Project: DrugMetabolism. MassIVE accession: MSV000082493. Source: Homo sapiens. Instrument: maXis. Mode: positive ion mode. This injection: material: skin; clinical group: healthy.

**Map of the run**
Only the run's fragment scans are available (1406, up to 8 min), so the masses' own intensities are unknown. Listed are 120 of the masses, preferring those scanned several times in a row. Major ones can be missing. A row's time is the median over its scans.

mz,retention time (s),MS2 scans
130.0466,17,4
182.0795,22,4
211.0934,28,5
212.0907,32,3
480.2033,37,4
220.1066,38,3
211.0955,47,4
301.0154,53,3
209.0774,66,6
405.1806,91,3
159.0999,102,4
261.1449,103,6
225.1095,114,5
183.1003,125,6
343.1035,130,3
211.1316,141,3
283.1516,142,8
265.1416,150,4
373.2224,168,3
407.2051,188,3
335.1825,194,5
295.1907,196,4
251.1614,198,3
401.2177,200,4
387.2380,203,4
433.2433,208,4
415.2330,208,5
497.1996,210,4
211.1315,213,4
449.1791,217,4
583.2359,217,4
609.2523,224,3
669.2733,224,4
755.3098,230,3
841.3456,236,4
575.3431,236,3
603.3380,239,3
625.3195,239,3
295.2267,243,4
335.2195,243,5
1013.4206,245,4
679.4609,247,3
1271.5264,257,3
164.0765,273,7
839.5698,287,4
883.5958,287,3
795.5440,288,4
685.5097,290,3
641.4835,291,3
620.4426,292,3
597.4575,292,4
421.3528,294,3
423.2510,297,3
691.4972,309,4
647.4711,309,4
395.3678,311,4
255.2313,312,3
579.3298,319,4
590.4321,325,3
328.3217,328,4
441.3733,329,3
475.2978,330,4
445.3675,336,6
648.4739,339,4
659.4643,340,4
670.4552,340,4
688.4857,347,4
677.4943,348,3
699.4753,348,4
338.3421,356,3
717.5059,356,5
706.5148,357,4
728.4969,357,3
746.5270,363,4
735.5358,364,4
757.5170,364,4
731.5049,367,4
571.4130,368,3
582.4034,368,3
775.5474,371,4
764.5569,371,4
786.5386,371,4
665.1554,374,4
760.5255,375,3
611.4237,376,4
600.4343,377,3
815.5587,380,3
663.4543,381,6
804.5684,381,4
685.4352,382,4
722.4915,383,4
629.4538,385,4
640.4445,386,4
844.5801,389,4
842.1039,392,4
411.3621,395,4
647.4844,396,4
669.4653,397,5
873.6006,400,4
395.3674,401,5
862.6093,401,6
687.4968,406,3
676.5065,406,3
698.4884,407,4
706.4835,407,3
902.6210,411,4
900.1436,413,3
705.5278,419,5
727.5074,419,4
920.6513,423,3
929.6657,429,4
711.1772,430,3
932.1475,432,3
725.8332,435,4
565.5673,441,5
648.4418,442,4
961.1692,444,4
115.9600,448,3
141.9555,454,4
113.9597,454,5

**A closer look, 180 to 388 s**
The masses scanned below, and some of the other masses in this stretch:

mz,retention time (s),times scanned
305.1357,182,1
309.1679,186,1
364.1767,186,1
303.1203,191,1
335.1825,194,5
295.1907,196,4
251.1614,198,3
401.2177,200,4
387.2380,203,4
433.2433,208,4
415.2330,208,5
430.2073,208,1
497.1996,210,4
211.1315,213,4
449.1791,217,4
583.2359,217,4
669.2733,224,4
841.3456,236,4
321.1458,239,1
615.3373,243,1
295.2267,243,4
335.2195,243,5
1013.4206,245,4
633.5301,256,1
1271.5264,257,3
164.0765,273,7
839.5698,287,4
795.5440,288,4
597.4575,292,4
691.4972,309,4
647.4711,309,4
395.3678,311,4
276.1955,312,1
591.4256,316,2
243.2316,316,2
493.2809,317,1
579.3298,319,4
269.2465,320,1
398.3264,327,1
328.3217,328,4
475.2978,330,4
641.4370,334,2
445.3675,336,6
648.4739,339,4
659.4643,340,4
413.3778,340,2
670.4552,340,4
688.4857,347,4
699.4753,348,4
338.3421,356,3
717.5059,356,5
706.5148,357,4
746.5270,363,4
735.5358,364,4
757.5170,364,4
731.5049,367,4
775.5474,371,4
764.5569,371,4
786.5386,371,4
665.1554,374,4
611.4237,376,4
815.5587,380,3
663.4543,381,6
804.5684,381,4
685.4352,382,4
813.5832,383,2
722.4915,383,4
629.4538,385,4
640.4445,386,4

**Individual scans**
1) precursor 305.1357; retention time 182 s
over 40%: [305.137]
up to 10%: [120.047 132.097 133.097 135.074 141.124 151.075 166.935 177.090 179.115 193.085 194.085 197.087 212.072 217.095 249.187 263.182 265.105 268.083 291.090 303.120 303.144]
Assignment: Tentative composition C15H22NaO5+.

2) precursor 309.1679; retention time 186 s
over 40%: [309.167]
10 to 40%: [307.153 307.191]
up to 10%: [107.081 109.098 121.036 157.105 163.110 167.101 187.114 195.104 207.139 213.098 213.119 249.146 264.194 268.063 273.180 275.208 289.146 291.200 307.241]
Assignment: Precursor loses C2H4O2 to 249.146, C6H10O4 to 163.110.

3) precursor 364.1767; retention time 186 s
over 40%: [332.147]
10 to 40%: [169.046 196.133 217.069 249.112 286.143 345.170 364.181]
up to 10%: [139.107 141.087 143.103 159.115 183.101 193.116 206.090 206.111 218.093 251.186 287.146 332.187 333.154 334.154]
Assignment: Tentative composition C19H26NO6+. A better scan would help confirm this. (p = 0.76).
Assigned peaks:
- 159.115 = C12H15+
- 183.101 = C10H15O3+
- 196.133 = C11H18NO2+
- 217.069 = C9H13O6+
- 249.112 = C14H17O4+
- 286.143 = C17H20NO3+
- 332.147 = C18H22NO5+

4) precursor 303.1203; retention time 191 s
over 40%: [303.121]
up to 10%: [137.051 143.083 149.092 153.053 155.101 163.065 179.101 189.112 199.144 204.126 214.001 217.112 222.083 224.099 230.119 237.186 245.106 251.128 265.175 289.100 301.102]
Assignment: Tentative composition C15H20NaO5+.

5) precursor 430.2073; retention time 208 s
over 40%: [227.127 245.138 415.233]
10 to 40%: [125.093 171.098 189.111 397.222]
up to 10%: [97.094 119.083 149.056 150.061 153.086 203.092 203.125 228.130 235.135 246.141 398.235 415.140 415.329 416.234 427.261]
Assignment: Tentative composition C20H32NO9+. Another ion of the same compound would help confirm this. (p = 0.72).
Assigned peaks:
- 189.111 = C9H17O4+
- 203.092 = C9H15O5+
- 227.127 = C12H19O4+
- 245.138 = C12H21O5+

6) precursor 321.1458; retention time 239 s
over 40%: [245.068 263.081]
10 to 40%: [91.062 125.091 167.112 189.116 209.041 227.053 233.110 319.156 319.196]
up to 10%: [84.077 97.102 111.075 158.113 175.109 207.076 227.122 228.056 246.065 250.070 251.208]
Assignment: Tentative composition C19H22NaO3+. Another ion of the same compound would help confirm this. Some main peaks are unassigned, so the spectrum may be mixed.

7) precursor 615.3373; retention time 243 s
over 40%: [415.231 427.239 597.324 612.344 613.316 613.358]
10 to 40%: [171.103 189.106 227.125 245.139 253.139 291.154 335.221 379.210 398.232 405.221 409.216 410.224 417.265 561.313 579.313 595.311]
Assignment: Precursor loses H2O to 597.324, 2 H2O to 579.313.

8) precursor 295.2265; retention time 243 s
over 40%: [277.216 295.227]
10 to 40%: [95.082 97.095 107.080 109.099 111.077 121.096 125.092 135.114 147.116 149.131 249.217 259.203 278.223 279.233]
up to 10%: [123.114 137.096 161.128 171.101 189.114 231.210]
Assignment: Composition C18H31O3+; not identified further. (p = 1.00).
Assigned peaks:
- 137.096 = C9H13O+
- 147.116 = C11H15+
- 149.131 = C11H17+
- 171.101 = C9H15O3+
- 231.210 = C17H27+
- 259.203 = C18H27O+
- 277.216 = C18H29O2+
- 295.227 = C18H31O3+ (precursor)

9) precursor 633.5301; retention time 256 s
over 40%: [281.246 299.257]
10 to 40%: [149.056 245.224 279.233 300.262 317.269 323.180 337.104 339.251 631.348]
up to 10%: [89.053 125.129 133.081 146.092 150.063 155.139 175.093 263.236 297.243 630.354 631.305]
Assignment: Composition C36H73O8+; not identified further. (p = 1.00).
Assigned peaks:
- 245.224 = C18H29+
- 263.236 = C18H31O+
- 279.233 = C18H31O2+
- 281.246 = C18H33O2+
- 297.243 = C18H33O3+
- 299.257 = C18H35O3+
- 317.269 = C18H37O4+
- 339.251 = C20H35O4+

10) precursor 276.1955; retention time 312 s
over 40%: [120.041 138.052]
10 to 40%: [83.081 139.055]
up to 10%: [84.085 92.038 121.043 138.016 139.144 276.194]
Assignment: Composition C17H26NO2+; not identified further. Some main peaks are unassigned, so the spectrum may be mixed.

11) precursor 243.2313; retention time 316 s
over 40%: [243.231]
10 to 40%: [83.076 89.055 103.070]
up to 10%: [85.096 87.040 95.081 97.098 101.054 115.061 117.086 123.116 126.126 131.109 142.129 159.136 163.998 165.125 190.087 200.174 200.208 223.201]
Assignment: Tentative composition C15H31O2+. A better scan would help confirm this.

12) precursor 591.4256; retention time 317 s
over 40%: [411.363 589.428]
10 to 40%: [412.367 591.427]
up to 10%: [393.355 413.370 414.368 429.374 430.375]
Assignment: Likely formula C35H58O7 ([M+H]+, ion C35H59O7+). (p = 0.95).
Assigned peaks:
- 411.363 = C29H47O+
- 429.374 = C29H49O2+
- 591.427 = C35H59O7+ (precursor)
Candidates for C35H58O7 [M+H]+, with the chance of each:
- CCC(CCC(C)C1CCC2C3C(=O)C=C4CC(OC5OC(CO)C(O)C(O)C5O)CCC4(C)C3CCC12C)C(C)C, p=47%
- something else, p=53%

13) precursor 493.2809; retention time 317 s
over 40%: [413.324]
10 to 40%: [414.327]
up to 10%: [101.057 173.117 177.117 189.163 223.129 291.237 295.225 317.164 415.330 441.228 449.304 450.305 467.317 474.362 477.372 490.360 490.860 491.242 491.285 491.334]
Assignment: Likely formula C22H46O8S ([M+Na]+, ion C22H46NaO8S+). (p = 0.80).
Assigned peaks:
- 413.324 = C22H46NaO5+
Candidates for C22H46O8S [M+Na]+, with the chance of each:
- CCCCCCCCCCCCCCOCCOCCOCCOCCOS(=O)(=O)O, p=51%
- something else, p=49%

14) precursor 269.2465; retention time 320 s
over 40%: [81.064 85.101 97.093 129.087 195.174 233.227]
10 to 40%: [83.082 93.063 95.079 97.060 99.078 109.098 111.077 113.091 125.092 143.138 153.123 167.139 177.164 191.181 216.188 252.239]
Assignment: Composition C17H33O2+; not identified further. A better scan would help confirm this. Some main peaks are unassigned, so the spectrum may be mixed.

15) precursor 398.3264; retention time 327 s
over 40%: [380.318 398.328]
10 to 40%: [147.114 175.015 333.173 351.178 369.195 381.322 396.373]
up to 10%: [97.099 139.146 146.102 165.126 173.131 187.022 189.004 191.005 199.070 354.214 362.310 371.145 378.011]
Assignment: Tentative composition C23H44NO4+.

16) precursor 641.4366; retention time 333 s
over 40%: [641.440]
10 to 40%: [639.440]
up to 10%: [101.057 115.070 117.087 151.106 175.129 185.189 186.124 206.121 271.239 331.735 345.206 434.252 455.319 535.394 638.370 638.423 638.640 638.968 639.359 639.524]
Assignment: By mass alone: 151.106 C5H15N2O3+.

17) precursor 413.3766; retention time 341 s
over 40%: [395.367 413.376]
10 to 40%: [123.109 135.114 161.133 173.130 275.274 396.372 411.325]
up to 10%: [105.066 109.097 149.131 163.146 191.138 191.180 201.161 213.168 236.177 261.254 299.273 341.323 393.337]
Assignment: Composition C29H49O+; not identified further. (p = 0.99).
Assigned peaks:
- 149.131 = C11H17+
- 161.133 = C12H17+
- 173.130 = C13H17+
- 191.180 = C14H23+
- 201.161 = C15H21+
- 261.254 = C19H33+
- 275.274 = C20H35+
- 299.273 = C22H35+
- 395.367 = C29H47+
- 413.376 = C29H49O+ (precursor)
Candidates for C29H48O [M+H]+, with the chance of each:
- 4,4-dimethyl-8,14-cholestadien-3beta-ol, CC(C)CCCC(C)C1CC=C2C3=C(CCC21C)C1(C)CCC(O)C(C)(C)C1CC3, p=20%
- CCC(C)=C(C)CCC(C)C1CCC2C3CC=C4CC(O)CCC4(C)C3CCC12C, p=4%
- something else, p=76%

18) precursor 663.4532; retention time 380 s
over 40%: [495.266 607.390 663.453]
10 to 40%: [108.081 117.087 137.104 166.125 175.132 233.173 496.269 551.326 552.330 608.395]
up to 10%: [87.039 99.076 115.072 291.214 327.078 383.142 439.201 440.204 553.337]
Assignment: Level 3: C42H63O4P | [M+H]+ | Tris(2,4-di-tert-butylphenyl)phosphate or isomer | CC(C)(C)c1ccc(OP(=O)(Oc2ccc(C(C)(C)C)cc2C(C)(C)C)Oc2ccc(C(C)(C)C)cc2C(C)(C)C)c(C(C)(C)C)c1.
Assigned peaks:
- 383.142 = C22H24O4P+
- 439.201 = C26H32O4P+
- 495.266 = C30H40O4P+
- 551.326 = C34H48O4P+
- 553.337 = C34H50O4P+
- 607.390 = C38H56O4P+
- 663.453 = C42H64O4P+ (precursor)

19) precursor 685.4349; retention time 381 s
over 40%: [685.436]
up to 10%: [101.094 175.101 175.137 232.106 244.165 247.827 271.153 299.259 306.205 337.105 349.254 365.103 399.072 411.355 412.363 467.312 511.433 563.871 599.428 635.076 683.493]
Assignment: Appears at about the same time as scan 18, and together they fit one molecule, C42H63O4P, as [M+H]+ there and [M+Na]+ here. So this ion is probably C42H63NaO4P+.

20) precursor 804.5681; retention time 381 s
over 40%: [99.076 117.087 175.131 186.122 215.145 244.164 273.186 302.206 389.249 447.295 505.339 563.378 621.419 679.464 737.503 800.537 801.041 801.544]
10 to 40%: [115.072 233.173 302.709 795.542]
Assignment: Tentative composition C45H79N3O7P+. Another ion of the same compound would help confirm this. (p = 0.52).
Assigned peaks:
- 175.131 = C9H19O3+
- 186.122 = C8H16N3O2+
- 233.173 = C12H25O4+
- 244.164 = C11H22N3O3+
- 273.186 = C18H25O2+
- 302.206 = C14H28N3O4+
- 447.295 = C22H44N2O5P+
- 621.419 = C36H62O6P+
- 679.464 = C39H68O7P+
- 737.503 = C44H70N2O5P+

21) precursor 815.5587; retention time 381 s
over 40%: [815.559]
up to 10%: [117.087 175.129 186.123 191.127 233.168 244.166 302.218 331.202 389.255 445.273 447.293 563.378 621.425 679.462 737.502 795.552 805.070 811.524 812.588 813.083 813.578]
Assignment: Tentative composition C46H81NaO8P+. Another ion of the same compound would help confirm this.

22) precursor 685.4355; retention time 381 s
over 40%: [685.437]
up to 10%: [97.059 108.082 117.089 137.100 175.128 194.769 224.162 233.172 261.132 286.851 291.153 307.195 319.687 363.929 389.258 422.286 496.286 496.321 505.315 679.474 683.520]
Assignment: Comes out with scan 18, and together they fit one molecule, C42H63O4P, as [M+H]+ there and [M+Na]+ here. That would make the ion C42H63NaO4P+.

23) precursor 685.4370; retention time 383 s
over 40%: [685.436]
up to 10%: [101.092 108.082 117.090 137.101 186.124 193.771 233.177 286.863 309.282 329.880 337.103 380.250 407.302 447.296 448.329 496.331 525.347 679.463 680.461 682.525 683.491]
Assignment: Appears at about the same time as scan 18, and the two masses fit one molecule, C42H63O4P, as [M+H]+ there and [M+Na]+ here. That would make the ion C42H63NaO4P+.

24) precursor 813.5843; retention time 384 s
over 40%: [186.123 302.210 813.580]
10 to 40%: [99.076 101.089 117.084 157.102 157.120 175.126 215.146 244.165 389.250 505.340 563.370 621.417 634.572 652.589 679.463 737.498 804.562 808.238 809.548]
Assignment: Tentative composition C47H83NaO7P+. Another ion of the same compound would help confirm this.

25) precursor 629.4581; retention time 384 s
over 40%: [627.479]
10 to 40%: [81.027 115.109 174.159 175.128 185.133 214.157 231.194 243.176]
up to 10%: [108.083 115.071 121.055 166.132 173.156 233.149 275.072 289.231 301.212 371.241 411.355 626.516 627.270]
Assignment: By mass alone: 174.159 C8H20N3O+.

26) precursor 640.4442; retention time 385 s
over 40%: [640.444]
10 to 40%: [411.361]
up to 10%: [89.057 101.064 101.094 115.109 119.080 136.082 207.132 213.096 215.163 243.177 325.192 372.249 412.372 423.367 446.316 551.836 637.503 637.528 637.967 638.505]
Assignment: By mass alone: 119.080 C4H11N2O2+.

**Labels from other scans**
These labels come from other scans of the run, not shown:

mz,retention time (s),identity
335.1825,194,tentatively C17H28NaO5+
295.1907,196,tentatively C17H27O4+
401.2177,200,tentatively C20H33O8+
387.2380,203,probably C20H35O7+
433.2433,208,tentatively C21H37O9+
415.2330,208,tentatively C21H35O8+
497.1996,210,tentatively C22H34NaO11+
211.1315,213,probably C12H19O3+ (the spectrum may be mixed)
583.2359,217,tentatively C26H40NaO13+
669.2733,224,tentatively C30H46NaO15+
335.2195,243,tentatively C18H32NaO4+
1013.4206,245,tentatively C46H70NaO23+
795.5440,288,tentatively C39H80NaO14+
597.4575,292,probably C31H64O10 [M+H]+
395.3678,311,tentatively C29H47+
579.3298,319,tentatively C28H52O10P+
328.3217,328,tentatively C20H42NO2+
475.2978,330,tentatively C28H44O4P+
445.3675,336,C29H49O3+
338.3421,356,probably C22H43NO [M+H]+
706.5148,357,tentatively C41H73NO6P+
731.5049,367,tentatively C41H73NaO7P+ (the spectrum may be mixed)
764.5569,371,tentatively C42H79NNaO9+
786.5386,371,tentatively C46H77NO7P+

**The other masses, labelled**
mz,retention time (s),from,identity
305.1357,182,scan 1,tentatively C15H22NaO5+
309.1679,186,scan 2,unknown
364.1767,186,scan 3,tentatively C19H26NO6+
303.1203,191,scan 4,tentatively C15H20NaO5+
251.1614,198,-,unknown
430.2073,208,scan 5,tentatively C20H32NO9+
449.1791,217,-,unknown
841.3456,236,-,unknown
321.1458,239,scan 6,tentatively C19H22NaO3+ (the spectrum may be mixed)
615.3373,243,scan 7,unknown
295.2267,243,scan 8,C18H31O3+
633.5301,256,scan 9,C36H73O8+
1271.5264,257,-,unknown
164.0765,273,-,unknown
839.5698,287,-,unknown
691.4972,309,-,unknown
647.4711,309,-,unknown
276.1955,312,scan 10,probably C17H26NO2+ (the spectrum may be mixed)
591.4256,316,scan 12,probably C35H58O7 [M+H]+
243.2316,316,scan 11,tentatively C15H31O2+
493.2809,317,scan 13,probably C22H46O8S [M+Na]+
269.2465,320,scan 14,probably C17H33O2+ (the spectrum may be mixed)
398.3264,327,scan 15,tentatively C23H44NO4+
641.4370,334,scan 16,unknown
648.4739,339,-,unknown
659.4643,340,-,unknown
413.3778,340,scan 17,C29H49O+
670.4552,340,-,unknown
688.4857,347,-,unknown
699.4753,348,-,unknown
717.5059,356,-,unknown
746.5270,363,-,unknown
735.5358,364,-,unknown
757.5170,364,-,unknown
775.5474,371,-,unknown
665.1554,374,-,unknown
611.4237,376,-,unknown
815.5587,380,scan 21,tentatively C46H81NaO8P+
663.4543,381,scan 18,"tentatively Tris(2,4-di-tert-butylphenyl)phosphate or an isomer, C42H63O4P [M+H]+, usually a lab contaminant"
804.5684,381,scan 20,tentatively C45H79N3O7P+
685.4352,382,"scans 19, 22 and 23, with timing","probably [M+Na]+ of the molecule that gives 663.4543 (tentatively Tris(2,4-di-tert-butylphenyl)phosphate or an isomer), usually a lab contaminant"
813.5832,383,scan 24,tentatively C47H83NaO7P+
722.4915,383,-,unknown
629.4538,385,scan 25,unknown
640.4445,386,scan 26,unknown

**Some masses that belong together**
- At 381 s, 2 masses probably come from one molecule, tentatively Tris(2,4-di-tert-butylphenyl)phosphate or an isomer (C42H63O4P), usually a lab contaminant: 663.4543 [M+H]+ and 685.4352 [M+Na]+.